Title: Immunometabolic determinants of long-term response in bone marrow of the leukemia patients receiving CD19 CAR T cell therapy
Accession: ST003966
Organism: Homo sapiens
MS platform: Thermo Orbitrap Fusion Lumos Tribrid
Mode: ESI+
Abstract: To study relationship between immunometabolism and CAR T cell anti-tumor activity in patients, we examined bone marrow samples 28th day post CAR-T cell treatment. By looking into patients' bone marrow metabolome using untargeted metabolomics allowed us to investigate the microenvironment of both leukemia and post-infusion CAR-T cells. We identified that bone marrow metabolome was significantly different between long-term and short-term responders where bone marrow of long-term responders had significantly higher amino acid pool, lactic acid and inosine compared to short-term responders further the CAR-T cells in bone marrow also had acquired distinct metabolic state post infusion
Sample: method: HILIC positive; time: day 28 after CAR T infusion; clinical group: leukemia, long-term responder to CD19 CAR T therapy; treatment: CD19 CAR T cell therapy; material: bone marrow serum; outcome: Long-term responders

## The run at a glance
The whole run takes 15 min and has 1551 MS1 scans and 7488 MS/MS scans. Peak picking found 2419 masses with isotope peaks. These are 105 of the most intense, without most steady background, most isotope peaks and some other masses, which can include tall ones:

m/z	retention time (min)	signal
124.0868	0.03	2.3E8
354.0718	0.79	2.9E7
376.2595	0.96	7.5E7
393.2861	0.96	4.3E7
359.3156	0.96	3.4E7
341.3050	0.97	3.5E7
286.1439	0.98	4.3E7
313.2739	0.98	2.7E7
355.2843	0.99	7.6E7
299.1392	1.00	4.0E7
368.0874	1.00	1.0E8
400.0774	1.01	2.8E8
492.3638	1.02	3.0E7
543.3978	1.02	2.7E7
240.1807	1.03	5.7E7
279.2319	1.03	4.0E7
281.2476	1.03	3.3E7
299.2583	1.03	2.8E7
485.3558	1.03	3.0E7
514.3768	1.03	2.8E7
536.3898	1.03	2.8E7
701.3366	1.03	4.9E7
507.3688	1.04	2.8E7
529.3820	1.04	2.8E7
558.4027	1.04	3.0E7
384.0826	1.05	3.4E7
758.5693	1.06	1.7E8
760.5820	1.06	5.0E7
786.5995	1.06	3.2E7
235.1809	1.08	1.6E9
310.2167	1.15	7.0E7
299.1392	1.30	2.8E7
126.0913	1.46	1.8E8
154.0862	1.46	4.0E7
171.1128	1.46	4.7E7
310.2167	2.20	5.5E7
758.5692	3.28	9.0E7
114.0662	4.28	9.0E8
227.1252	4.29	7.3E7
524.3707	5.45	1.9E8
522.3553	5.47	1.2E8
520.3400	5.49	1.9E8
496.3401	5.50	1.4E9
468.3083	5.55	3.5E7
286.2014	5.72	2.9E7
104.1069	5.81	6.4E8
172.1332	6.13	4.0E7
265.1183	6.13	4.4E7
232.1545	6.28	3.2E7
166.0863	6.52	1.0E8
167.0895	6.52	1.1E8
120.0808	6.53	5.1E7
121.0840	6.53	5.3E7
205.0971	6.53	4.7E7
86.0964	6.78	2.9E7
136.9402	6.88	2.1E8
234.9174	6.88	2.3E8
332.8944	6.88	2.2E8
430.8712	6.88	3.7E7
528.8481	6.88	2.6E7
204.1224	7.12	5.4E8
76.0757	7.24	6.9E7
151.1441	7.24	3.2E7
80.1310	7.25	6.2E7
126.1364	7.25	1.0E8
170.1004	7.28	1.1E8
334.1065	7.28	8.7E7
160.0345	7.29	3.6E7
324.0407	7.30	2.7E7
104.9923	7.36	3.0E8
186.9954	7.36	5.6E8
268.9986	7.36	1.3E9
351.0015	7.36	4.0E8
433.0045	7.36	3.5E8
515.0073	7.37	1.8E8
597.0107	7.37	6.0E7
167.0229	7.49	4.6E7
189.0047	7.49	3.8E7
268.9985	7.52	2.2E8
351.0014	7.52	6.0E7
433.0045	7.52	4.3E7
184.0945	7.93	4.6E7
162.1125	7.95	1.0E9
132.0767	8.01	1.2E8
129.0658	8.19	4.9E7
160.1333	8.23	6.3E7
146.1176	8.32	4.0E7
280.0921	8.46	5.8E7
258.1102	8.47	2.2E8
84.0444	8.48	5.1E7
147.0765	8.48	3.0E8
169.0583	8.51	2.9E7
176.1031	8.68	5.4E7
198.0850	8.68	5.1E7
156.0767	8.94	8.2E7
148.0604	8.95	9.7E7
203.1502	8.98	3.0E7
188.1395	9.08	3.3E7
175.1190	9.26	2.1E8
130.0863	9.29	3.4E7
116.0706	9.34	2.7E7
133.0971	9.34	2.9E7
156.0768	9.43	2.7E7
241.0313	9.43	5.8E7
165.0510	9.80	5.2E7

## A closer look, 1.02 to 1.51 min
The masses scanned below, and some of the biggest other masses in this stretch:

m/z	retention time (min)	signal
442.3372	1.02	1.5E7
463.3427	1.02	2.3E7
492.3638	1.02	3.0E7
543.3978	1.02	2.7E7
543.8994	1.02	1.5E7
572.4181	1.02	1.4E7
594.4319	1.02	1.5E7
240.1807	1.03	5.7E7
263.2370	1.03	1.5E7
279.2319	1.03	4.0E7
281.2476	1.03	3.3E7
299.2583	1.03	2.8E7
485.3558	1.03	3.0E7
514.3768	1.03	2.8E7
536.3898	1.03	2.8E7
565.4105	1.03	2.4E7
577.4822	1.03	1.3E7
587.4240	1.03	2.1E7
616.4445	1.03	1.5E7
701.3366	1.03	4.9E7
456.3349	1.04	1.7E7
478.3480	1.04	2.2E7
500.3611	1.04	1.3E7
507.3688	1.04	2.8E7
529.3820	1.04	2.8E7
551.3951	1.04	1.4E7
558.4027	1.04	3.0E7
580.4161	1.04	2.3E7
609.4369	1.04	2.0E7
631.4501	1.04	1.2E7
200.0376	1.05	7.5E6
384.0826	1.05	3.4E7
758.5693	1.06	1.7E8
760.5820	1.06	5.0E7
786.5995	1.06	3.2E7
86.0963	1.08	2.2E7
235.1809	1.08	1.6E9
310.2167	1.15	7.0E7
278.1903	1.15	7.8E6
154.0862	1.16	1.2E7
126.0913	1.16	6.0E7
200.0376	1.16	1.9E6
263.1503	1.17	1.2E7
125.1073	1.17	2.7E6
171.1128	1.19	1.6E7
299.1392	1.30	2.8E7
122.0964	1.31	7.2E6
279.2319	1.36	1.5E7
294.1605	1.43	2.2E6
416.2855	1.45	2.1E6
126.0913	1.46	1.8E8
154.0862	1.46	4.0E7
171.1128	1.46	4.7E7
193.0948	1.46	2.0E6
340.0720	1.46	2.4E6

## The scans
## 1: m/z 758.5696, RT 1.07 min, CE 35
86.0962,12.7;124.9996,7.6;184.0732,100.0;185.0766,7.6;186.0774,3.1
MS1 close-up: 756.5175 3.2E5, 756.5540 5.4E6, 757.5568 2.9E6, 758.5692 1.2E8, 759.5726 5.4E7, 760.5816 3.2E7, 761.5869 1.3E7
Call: Level 3: PC 34:2 | C42H80NO8P | [M+H]+.
Peaks:
86.0962 C5H12N+
124.9996 C2H6O4P+
184.0732 C5H15NO4P+

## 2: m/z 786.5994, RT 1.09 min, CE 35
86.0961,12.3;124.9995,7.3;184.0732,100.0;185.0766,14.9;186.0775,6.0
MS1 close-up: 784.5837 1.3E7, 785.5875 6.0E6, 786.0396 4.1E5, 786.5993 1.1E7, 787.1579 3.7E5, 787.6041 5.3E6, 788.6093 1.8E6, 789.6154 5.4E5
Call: [M+H]+ of PC 36:2, C44H84NO8P (rule-based lipid annotation).
Peaks:
86.0961 C5H12N+
124.9995 C2H6O4P+
184.0732 C5H15NO4P+

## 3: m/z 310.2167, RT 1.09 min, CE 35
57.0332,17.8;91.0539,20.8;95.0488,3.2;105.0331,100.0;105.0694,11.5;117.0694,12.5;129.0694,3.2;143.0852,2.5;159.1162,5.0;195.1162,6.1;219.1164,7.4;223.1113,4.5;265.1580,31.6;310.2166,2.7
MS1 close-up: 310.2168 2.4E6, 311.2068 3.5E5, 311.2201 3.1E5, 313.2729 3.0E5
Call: Putatively Methadone (C21H27NO, [M+H]+): c1ccccc1C(CC(C)N(C)C)(C(=O)CC)c1ccccc1.
Peaks:
57.0332 C3H5O+
91.0539 C7H7+
105.0331 C7H5O+
105.0694 C8H9+
117.0694 C9H9+ (C12H19NO lost)
129.0694 C10H9+ (C11H19NO lost)
143.0852 C11H11+ (C10H17NO lost)
159.1162 C12H15+ (C9H13NO lost)
195.1162 C15H15+ (C6H13NO lost)
223.1113 C16H15O+ (*C(C(=O)CC)(c1ccccc1)c1ccccc1)
265.1580 C19H21O+ (C2H7N lost)
310.2166 C21H28NO+ (precursor)

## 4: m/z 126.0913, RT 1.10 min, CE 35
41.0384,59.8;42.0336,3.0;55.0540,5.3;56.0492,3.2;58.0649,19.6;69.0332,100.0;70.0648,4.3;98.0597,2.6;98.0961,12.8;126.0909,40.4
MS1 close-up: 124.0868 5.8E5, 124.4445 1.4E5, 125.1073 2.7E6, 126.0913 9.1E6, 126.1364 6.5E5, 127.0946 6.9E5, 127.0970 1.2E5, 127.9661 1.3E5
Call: Ion formula C7H12NO+; adduct and structure open. May be an in-source fragment. Estimated probability 1.00.
Peaks:
41.0384 C3H5+ (C4H7NO lost)
55.0540 C4H7+ (C3H5NO lost)
58.0649 C3H8N+ (C4H4O lost)
69.0332 C4H5O+ (C3H7N lost)
70.0648 C4H8N+ (C3H4O lost)
98.0961 C6H12N+ (CO lost)
126.0909 C7H12NO+ (precursor)

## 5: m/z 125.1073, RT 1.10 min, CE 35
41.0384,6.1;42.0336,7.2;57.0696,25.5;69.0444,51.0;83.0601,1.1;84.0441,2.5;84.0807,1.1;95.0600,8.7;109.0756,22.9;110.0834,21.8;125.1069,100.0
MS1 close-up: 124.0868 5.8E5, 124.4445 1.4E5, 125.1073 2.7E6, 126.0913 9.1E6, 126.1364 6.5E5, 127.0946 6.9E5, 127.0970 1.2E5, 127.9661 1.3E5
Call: Ion formula C7H13N2+; adduct and structure open. Estimated probability 1.00. Likely class: Azoles.
Peaks:
41.0384 C3H5+ (C4H8N2 lost)
42.0336 C2H4N+ (C5H9N lost)
57.0696 C4H9+ (C3H4N2 lost)
69.0444 C3H5N2+ (C4H8 lost)
95.0600 C5H7N2+ (C2H6 lost)
109.0756 C6H9N2+ (CH4 lost)
125.1069 C7H13N2+ (precursor)

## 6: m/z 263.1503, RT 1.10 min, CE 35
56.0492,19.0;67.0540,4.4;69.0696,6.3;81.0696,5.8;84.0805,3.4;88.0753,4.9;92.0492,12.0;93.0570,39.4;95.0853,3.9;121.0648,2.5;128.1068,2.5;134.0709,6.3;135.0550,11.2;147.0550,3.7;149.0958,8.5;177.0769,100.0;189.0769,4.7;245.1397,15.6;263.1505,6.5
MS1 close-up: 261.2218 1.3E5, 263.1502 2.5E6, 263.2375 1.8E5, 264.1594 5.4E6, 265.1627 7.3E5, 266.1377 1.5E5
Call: Ion C13H19N4O2+, likely [M+H]+ of C13H18N4O2; structure open. Estimated probability 0.95.
Peaks:
56.0492 C3H6N+
67.0540 C5H7+ (C8H12N4O2 lost)
69.0696 C5H9+ (C8H10N4O2 lost)
81.0696 C6H9+ (C7H10N4O2 lost)
88.0753 C4H10NO+ (C9H9N3O lost)
92.0492 C6H6N+ (C7H13N3O2 lost)
93.0570 C6H7N+•
134.0709 C7H8N3+ (C6H11NO2 lost)
135.0550 C7H7N2O+ (C6H12N2O lost)
149.0958 C10H13O+ (C3H6N4O lost)
177.0769 C8H9N4O+ (C5H10O lost)
189.0769 C9H9N4O+ (C4H10O lost)
245.1397 C13H17N4O+ (H2O lost)
263.1505 C13H19N4O2+ (precursor)

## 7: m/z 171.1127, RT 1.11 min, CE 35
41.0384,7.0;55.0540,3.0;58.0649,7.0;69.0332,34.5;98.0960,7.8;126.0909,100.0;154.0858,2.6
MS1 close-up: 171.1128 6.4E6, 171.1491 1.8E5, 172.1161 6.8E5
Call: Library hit: Levetiracetam; C8H14N2O2; [M+H]+; CCC(C(N)=O)N1CCCC1=O.
Peaks:
41.0384 C3H5+ (C5H10N2O2 lost)
55.0540 C4H7+ (C4H8N2O2 lost)
58.0649 C3H8N+ (C5H7NO2 lost)
69.0332 C4H5O+ (C4H10N2O lost)
98.0960 C6H12N+ (C2H3NO2 lost)
126.0909 C7H12NO+ (CH3NO lost)
154.0858 C8H12NO2+ (NH3 lost)

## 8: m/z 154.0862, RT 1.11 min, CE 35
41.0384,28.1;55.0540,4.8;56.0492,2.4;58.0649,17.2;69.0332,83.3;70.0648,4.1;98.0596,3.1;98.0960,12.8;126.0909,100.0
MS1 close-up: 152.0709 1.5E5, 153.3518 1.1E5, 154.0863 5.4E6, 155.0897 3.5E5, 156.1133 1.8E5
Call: Ion formula C8H12NO2+; adduct and structure open. Estimated probability 1.00. Likely class: Carboxylic acids and derivatives.
Peaks:
41.0384 C3H5+ (C5H7NO2 lost)
55.0540 C4H7+ (C4H5NO2 lost)
58.0649 C3H8N+ (C5H4O2 lost)
69.0332 C4H5O+ (C4H7NO lost)
70.0648 C4H8N+ (C4H4O2 lost)
98.0960 C6H12N+ (C2O2 lost)
126.0909 C7H12NO+ (CO lost)

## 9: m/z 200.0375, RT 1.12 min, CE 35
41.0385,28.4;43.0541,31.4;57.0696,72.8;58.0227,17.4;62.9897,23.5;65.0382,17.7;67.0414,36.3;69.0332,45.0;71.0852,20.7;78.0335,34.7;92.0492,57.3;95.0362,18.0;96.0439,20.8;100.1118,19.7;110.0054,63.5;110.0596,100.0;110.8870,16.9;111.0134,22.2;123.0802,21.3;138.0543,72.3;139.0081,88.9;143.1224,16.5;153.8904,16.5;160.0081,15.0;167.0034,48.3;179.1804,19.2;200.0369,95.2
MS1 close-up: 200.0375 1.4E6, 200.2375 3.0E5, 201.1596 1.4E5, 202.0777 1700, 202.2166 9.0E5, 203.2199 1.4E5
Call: Best ion formula, uncertain: C8H10NO3S+. Estimated probability 0.67.
Peaks:
41.0385 C3H5+ (C5H5NO3S lost)
43.0541 C3H7+ (C5H3NO3S lost)
62.9897 CH3OS+ (C7H7NO2 lost)
65.0382 C5H5+ (C3H5NO3S lost)
69.0332 C4H5O+ (C4H5NO2S lost)
78.0335 C5H4N+ (C3H6O3S lost)
92.0492 C6H6N+ (C2H4O3S lost)
95.0362 C5H5NO+•
96.0439 C5H6NO+ (C3H4O2S lost)
110.0054 C5H4NS+ (C3H6O3 lost)
110.0596 C6H8NO+ (C2H2O2S lost)
111.0134 C5H5NS+•
138.0543 C7H8NO2+ (CH2OS lost)
139.0081 C6H5NOS+•
167.0034 C7H5NO2S+•
200.0369 C8H10NO3S+ (precursor)

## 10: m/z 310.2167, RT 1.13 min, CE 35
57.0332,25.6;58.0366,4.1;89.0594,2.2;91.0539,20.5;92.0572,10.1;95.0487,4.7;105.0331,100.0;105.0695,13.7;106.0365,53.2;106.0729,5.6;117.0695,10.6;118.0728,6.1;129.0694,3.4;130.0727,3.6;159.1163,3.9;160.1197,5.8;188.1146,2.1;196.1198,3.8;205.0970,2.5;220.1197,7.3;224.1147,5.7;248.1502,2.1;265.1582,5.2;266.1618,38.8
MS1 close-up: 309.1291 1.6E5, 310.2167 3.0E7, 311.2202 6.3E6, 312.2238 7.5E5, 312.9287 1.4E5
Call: Ion formula C21H28NO+; adduct and structure open. Estimated probability 0.96.
Peaks:
57.0332 C3H5O+
91.0539 C7H7+
95.0487 C6H7O+
105.0331 C7H5O+
105.0695 C8H9+
117.0695 C9H9+ (C12H19NO lost)
265.1582 C19H21O+ (C2H7N lost)

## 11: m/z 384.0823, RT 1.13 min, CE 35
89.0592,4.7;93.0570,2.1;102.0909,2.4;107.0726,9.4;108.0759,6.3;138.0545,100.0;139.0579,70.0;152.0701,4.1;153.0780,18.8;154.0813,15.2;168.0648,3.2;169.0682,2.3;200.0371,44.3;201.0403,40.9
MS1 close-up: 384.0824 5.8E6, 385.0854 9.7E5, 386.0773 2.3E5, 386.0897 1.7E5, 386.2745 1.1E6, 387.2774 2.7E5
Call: Tentative: Pantoprazole (C16H15F2N3O4S, [M+H]+), COc1ccnc(CS(=O)c2nc3ccc(OC(F)F)cc3[nH]2)c1OC, or a close isomer. Belongs to Organoheterocyclic compounds / Benzimidazoles.
Peaks:
138.0545 C7H8NO2+
152.0701 C8H10NO2+
201.0403 C9H9F2NS+•

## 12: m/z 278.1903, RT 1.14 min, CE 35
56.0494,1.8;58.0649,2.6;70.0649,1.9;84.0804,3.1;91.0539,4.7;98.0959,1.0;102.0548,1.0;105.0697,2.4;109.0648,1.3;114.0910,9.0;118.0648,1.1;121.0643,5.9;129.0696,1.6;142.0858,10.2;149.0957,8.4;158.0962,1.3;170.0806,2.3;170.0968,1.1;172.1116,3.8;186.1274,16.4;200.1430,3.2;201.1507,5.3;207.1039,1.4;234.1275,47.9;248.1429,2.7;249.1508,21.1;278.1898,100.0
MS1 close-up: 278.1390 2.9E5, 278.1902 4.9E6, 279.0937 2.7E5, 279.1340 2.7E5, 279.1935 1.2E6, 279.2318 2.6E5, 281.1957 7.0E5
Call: Best ion formula, uncertain: C20H24N+. The call may need more than this one scan. Estimated probability 0.57.
Peaks:
58.0649 C3H8N+
84.0804 C5H10N+ (C15H14 lost)
91.0539 C7H7+ (C13H17N lost)
105.0697 C8H9+ (C12H15N lost)
172.1116 C12H14N+ (C8H10 lost)
186.1274 C13H16N+ (C7H8 lost)
200.1430 C14H18N+ (C6H6 lost)
201.1507 C14H19N+•
234.1275 C17H16N+ (C3H8 lost)
248.1429 C18H18N+ (C2H6 lost)
249.1508 C18H19N+•
278.1898 C20H24N+ (precursor)

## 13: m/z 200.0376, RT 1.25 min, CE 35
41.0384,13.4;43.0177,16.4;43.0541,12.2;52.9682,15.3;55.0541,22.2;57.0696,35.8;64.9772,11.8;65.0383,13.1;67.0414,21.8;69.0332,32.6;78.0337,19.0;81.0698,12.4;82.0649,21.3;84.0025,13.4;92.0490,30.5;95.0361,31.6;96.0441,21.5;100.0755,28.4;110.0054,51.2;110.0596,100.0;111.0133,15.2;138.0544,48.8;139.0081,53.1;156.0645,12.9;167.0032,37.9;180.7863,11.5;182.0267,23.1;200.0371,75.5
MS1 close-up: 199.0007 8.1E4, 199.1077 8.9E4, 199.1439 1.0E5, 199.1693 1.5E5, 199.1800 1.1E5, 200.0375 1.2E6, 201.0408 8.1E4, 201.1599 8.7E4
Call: Best ion formula, uncertain: C8H10NO3S+. The call may need more than this one scan. Estimated probability 0.83.
Peaks:
41.0384 C3H5+ (C5H5NO3S lost)
43.0177 C2H3O+ (C6H7NO2S lost)
43.0541 C3H7+ (C5H3NO3S lost)
55.0541 C4H7+ (C4H3NO3S lost)
65.0383 C5H5+ (C3H5NO3S lost)
69.0332 C4H5O+ (C4H5NO2S lost)
78.0337 C5H4N+ (C3H6O3S lost)
81.0698 C6H9+ (C2HNO3S lost)
82.0649 C5H8N+ (C3H2O3S lost)
92.0490 C6H6N+ (C2H4O3S lost)
95.0361 C5H5NO+•
96.0441 C5H6NO+ (C3H4O2S lost)
100.0755 C5H10NO+ (C3O2S lost)
110.0054 C5H4NS+ (C3H6O3 lost)
110.0596 C6H8NO+ (C2H2O2S lost)
111.0133 C5H5NS+•
138.0544 C7H8NO2+ (CH2OS lost)
139.0081 C6H5NOS+•
156.0645 C7H10NO3+ (CS lost)
167.0032 C7H5NO2S+•
182.0267 C8H8NO2S+ (H2O lost)
200.0371 C8H10NO3S+ (precursor)

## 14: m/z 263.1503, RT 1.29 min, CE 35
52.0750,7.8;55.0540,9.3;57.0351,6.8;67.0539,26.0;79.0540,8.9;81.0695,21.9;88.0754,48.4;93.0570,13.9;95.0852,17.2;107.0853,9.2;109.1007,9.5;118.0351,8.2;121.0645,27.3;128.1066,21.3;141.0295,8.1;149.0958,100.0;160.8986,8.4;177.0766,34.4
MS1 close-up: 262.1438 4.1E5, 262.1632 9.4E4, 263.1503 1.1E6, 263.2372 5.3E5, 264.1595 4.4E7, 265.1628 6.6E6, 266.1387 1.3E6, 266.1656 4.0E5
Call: Ion C13H19N4O2+, likely [M+H]+ of C13H18N4O2; structure open. This scan alone may not settle the call. Estimated probability 0.88.
Peaks:
55.0540 C4H7+
67.0539 C5H7+ (C8H12N4O2 lost)
79.0540 C6H7+ (C7H12N4O2 lost)
81.0695 C6H9+ (C7H10N4O2 lost)
88.0754 C4H10NO+ (C9H9N3O lost)
93.0570 C6H7N+•
95.0852 C7H11+ (C6H8N4O2 lost)
107.0853 C8H11+ (C5H8N4O2 lost)
109.1007 C8H13+ (C5H6N4O2 lost)
121.0645 C8H9O+ (C5H10N4O lost)
128.1066 C7H14NO+ (C6H5N3O lost)
149.0958 C10H13O+ (C3H6N4O lost)
177.0766 C8H9N4O+ (C5H10O lost)

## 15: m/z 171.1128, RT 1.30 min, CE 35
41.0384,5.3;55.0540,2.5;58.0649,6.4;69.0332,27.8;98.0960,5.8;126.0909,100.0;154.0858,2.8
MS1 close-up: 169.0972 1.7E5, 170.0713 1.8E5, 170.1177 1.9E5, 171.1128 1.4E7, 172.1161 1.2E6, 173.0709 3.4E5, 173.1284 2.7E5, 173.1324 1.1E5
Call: [M+H]+, C8H14N2O2, C1CC(=O)N(C(CC)C(N)=O)C1, Levetiracetam [level 2]. Class: Organic acids and derivatives / Carboxylic acids and derivatives.
Peaks:
41.0384 C3H5+ (C5H10N2O2 lost)
55.0540 C4H7+ (C4H8N2O2 lost)
58.0649 C3H8N+ (C5H7NO2 lost)
69.0332 C4H5O+ (C4H10N2O lost)
98.0960 C6H12N+ (C2H3NO2 lost)
126.0909 C7H12NO+ (CH3NO lost)
154.0858 C8H12NO2+ (NH3 lost)

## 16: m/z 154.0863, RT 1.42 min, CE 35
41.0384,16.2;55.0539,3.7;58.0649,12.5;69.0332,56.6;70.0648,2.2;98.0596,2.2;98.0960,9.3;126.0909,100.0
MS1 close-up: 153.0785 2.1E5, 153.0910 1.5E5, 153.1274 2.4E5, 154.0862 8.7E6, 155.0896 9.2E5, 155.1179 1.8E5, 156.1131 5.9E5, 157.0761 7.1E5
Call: Appears at about the same time as scan 15, and the two masses fit one molecule, C8H14N2O2, as [M+H]+ there and [M+H-NH3]+ here. So this ion is probably C8H12NO2+.
Peaks:
41.0384 C3H5+ (C5H7NO2 lost)
58.0649 C3H8N+ (C5H4O2 lost)
69.0332 C4H5O+ (C4H7NO lost)
98.0960 C6H12N+ (C2O2 lost)
126.0909 C7H12NO+ (CO lost)

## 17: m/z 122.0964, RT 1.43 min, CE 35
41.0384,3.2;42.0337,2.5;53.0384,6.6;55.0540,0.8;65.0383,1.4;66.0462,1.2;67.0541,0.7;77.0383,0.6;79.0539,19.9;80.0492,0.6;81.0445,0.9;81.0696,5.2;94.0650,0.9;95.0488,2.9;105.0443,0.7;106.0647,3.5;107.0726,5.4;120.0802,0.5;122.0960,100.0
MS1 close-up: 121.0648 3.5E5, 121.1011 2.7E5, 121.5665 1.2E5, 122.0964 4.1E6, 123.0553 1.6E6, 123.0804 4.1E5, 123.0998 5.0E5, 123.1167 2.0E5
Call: Ion C8H12N+, likely [M+H]+ of C8H11N; structure open. Estimated probability 0.97. Likely class: Pyridines and derivatives.
Peaks:
41.0384 C3H5+ (C5H7N lost)
42.0337 C2H4N+ (C6H8 lost)
53.0384 C4H5+ (C4H7N lost)
55.0540 C4H7+ (C4H5N lost)
65.0383 C5H5+ (C3H7N lost)
79.0539 C6H7+ (C2H5N lost)
81.0696 C6H9+ (C2H3N lost)
94.0650 C6H8N+ (C2H4 lost)
106.0647 C7H8N+ (CH4 lost)
107.0726 C7H9N+•
122.0960 C8H12N+ (precursor)
Ranked candidates for C8H11N [M+H]+:
0.37 2,4,6-Trimethylpyridine, Cc1cc(C)nc(C)c1
0.15 2,3,6-trimethylpyridine, Cc1ccc(C)c(C)n1
0.48 other

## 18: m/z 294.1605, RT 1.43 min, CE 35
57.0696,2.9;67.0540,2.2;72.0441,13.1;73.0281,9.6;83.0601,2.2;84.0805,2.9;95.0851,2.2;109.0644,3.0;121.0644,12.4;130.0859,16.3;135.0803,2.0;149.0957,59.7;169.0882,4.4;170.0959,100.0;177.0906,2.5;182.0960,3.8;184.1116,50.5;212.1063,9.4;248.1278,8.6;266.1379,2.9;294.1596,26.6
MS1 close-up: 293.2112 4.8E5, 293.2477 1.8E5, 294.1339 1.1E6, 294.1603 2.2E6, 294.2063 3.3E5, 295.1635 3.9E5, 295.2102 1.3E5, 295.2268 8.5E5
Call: [M+H]+ of C18H19N3O. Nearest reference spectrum ondansetron, Cc1nccn1CC1CCc2c(c3ccccc3n2C)C1=O; the fit is partial, so an isomer is as likely. Compound class: Indoles and derivatives.
Peaks:
83.0601 C4H7N2+
170.0959 C12H12N+ (C6H8N2O lost)
182.0960 C13H12N+ (C5H8N2O lost)
184.1116 C13H14N+ (C5H6N2O lost)
212.1063 C14H14NO+ (C4H6N2 lost)
294.1596 C18H20N3O+ (precursor)

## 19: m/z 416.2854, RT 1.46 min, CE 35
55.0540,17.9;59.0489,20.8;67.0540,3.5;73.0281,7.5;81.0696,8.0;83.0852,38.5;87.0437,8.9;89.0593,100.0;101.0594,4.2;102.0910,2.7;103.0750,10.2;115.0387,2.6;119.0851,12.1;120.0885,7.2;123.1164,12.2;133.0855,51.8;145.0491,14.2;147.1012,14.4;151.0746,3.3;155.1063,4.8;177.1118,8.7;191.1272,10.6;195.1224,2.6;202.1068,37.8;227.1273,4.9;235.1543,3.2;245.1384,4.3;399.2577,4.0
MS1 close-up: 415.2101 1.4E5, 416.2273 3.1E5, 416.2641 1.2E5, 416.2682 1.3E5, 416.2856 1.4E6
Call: Ion formula C18H42NO9+; adduct and structure open. This scan alone may not settle the call. Estimated probability 0.98.
Peaks:
55.0540 C4H7+
59.0489 C3H7O+
73.0281 C3H5O2+
81.0696 C6H9+
83.0852 C6H11+
87.0437 C4H7O2+
89.0593 C4H9O2+
101.0594 C5H9O2+
103.0750 C5H11O2+
119.0851 C9H11+
123.1164 C9H15+
133.0855 C6H13O3+
145.0491 C6H9O4+
147.1012 C7H15O3+
155.1063 C9H15O2+
177.1118 C8H17O4+
191.1272 C9H19O4+
202.1068 C9H16NO4+
227.1273 C12H19O4+

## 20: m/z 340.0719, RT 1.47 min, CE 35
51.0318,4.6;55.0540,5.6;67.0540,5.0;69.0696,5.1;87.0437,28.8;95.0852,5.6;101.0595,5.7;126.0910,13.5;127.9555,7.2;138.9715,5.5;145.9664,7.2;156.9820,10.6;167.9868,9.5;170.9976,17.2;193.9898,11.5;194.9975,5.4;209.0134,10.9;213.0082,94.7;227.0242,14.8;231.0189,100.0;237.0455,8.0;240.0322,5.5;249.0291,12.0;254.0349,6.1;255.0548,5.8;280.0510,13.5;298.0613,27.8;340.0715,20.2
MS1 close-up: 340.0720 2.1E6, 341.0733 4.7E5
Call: Losses from the precursor: C2H2O to 298.0613, C2H4O2 to 280.0510. Fragments with one fitting formula: 126.0910 C7H12NO+, 101.0595 C5H9O2+, 95.0852 C7H11+, 87.0437 C4H7O2+, 69.0696 C5H9+, 67.0540 C5H7+, 55.0540 C4H7+.

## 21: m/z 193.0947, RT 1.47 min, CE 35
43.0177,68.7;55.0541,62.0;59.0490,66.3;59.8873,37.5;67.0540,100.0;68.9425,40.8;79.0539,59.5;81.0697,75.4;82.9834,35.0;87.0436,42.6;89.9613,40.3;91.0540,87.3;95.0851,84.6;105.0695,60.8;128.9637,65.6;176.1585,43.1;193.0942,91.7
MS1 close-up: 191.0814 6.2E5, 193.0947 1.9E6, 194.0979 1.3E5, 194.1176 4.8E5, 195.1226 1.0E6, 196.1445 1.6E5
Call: Comes out with scan 15, and the two masses fit one molecule, C8H14N2O2, as [M+H]+ there and [M+Na]+ here. [M+Na]+ of C8H14N2O2, probably Levetiracetam, CCC(C(N)=O)N1CCCC1=O. Estimated probability 0.80. Likely class: Carboxylic acids and derivatives. Another ion of the same compound would help confirm this.
Peaks:
43.0177 C2H3O+ (C6H11N2NaO lost)
55.0541 C4H7+ (C4H7N2NaO2 lost)
59.0490 C3H7O+ (C5H7N2NaO lost)
67.0540 C5H7+ (C3H7N2NaO2 lost)
79.0539 C6H7+ (C2H7N2NaO2 lost)
81.0697 C6H9+ (C2H5N2NaO2 lost)
87.0436 C4H7O2+ (C4H7N2Na lost)
91.0540 C7H7+
95.0851 C7H11+ (CH3N2NaO2 lost)
105.0695 C8H9+
193.0942 C8H14N2NaO2+ (precursor)

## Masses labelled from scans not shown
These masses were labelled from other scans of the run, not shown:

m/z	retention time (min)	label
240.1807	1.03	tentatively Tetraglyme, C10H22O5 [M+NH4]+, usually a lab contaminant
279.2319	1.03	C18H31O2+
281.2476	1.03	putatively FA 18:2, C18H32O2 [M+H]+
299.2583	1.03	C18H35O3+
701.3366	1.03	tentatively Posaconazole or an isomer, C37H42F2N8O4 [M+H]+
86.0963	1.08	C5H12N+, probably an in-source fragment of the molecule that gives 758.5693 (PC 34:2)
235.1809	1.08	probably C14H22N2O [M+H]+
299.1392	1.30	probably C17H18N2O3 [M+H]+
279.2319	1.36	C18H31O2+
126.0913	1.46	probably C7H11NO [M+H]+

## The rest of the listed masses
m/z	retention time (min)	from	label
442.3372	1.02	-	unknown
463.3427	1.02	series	probably a PEG-type polymer or detergent, in a series 44.026 Da apart in neutral mass
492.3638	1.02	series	probably a PEG-type polymer or detergent, in a series 44.026 Da apart in neutral mass
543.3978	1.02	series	probably a PEG-type polymer or detergent, in a series 44.026 Da apart in neutral mass
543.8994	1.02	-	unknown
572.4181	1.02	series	probably a PEG-type polymer or detergent, in a series 44.026 Da apart in neutral mass
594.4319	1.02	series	probably a PEG-type polymer or detergent, in a series 44.026 Da apart in neutral mass
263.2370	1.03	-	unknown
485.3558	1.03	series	probably a PEG-type polymer or detergent, in a series 44.026 Da apart in neutral mass
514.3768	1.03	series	probably a PEG-type polymer or detergent, in a series 44.026 Da apart in neutral mass
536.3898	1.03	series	probably a PEG-type polymer or detergent, in a series 44.026 Da apart in neutral mass
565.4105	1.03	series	probably a PEG-type polymer or detergent, in a series 44.026 Da apart in neutral mass
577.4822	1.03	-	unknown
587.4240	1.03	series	probably a PEG-type polymer or detergent, in a series 44.026 Da apart in neutral mass
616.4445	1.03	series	probably a PEG-type polymer or detergent, in a series 44.026 Da apart in neutral mass
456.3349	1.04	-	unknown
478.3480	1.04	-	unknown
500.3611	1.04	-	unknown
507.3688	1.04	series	probably a PEG-type polymer or detergent, in a series 44.026 Da apart in neutral mass
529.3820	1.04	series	probably a PEG-type polymer or detergent, in a series 44.026 Da apart in neutral mass
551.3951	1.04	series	probably a PEG-type polymer or detergent, in a series 44.026 Da apart in neutral mass
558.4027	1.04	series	probably a PEG-type polymer or detergent, in a series 44.026 Da apart in neutral mass
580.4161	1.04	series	probably a PEG-type polymer or detergent, in a series 44.026 Da apart in neutral mass
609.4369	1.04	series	probably a PEG-type polymer or detergent, in a series 44.026 Da apart in neutral mass
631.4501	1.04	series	probably a PEG-type polymer or detergent, in a series 44.026 Da apart in neutral mass
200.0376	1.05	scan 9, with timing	C8H10NO3S+, probably an in-source fragment of the molecule that gives 384.0826 (tentatively Pantoprazole or an isomer)
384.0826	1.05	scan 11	tentatively Pantoprazole or an isomer, C16H15F2N3O4S [M+H]+
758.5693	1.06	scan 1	PC 34:2, C42H80NO8P [M+H]+
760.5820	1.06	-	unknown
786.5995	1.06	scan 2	PC 36:2, C44H84NO8P [M+H]+
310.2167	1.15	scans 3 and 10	putatively Methadone, C21H27NO [M+H]+
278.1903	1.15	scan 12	tentatively C20H24N+
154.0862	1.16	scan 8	C8H12NO2+
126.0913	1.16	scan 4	C7H12NO+
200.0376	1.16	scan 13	tentatively C8H10NO3S+
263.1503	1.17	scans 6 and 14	probably C13H18N4O2 [M+H]+
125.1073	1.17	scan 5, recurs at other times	C7H13N2+ (perhaps background, or a peak's tail)
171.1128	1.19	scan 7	putatively Levetiracetam, C8H14N2O2 [M+H]+
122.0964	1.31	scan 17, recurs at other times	probably C8H11N [M+H]+ (perhaps background, or a peak's tail)
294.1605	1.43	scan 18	tentatively ondansetron or an isomer, C18H19N3O [M+H]+
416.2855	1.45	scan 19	probably C18H42NO9+, in a PEG-type series, so probably a contaminant
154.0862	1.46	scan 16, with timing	probably [M+H-NH3]+ of the molecule that gives 171.1128 (putatively Levetiracetam)
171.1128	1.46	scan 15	putatively Levetiracetam, C8H14N2O2 [M+H]+
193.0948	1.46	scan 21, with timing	probably [M+Na]+ of the molecule that gives 171.1128 (putatively Levetiracetam)
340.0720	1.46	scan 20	unknown

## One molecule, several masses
- At 1.05 min, 2 masses probably come from one molecule, tentatively Pantoprazole or an isomer (C16H15F2N3O4S): 384.0826 [M+H]+ and 200.0376 fragment.
- At 1.06 min, 2 masses probably come from one molecule, PC 34:2 (C42H80NO8P): 758.5693 [M+H]+ and 86.0963 fragment.
- At 1.46 min, 3 masses probably come from one molecule, putatively Levetiracetam (C8H14N2O2): 171.1128 [M+H]+, 193.0948 [M+Na]+ and 154.0862 [M+H-NH3]+.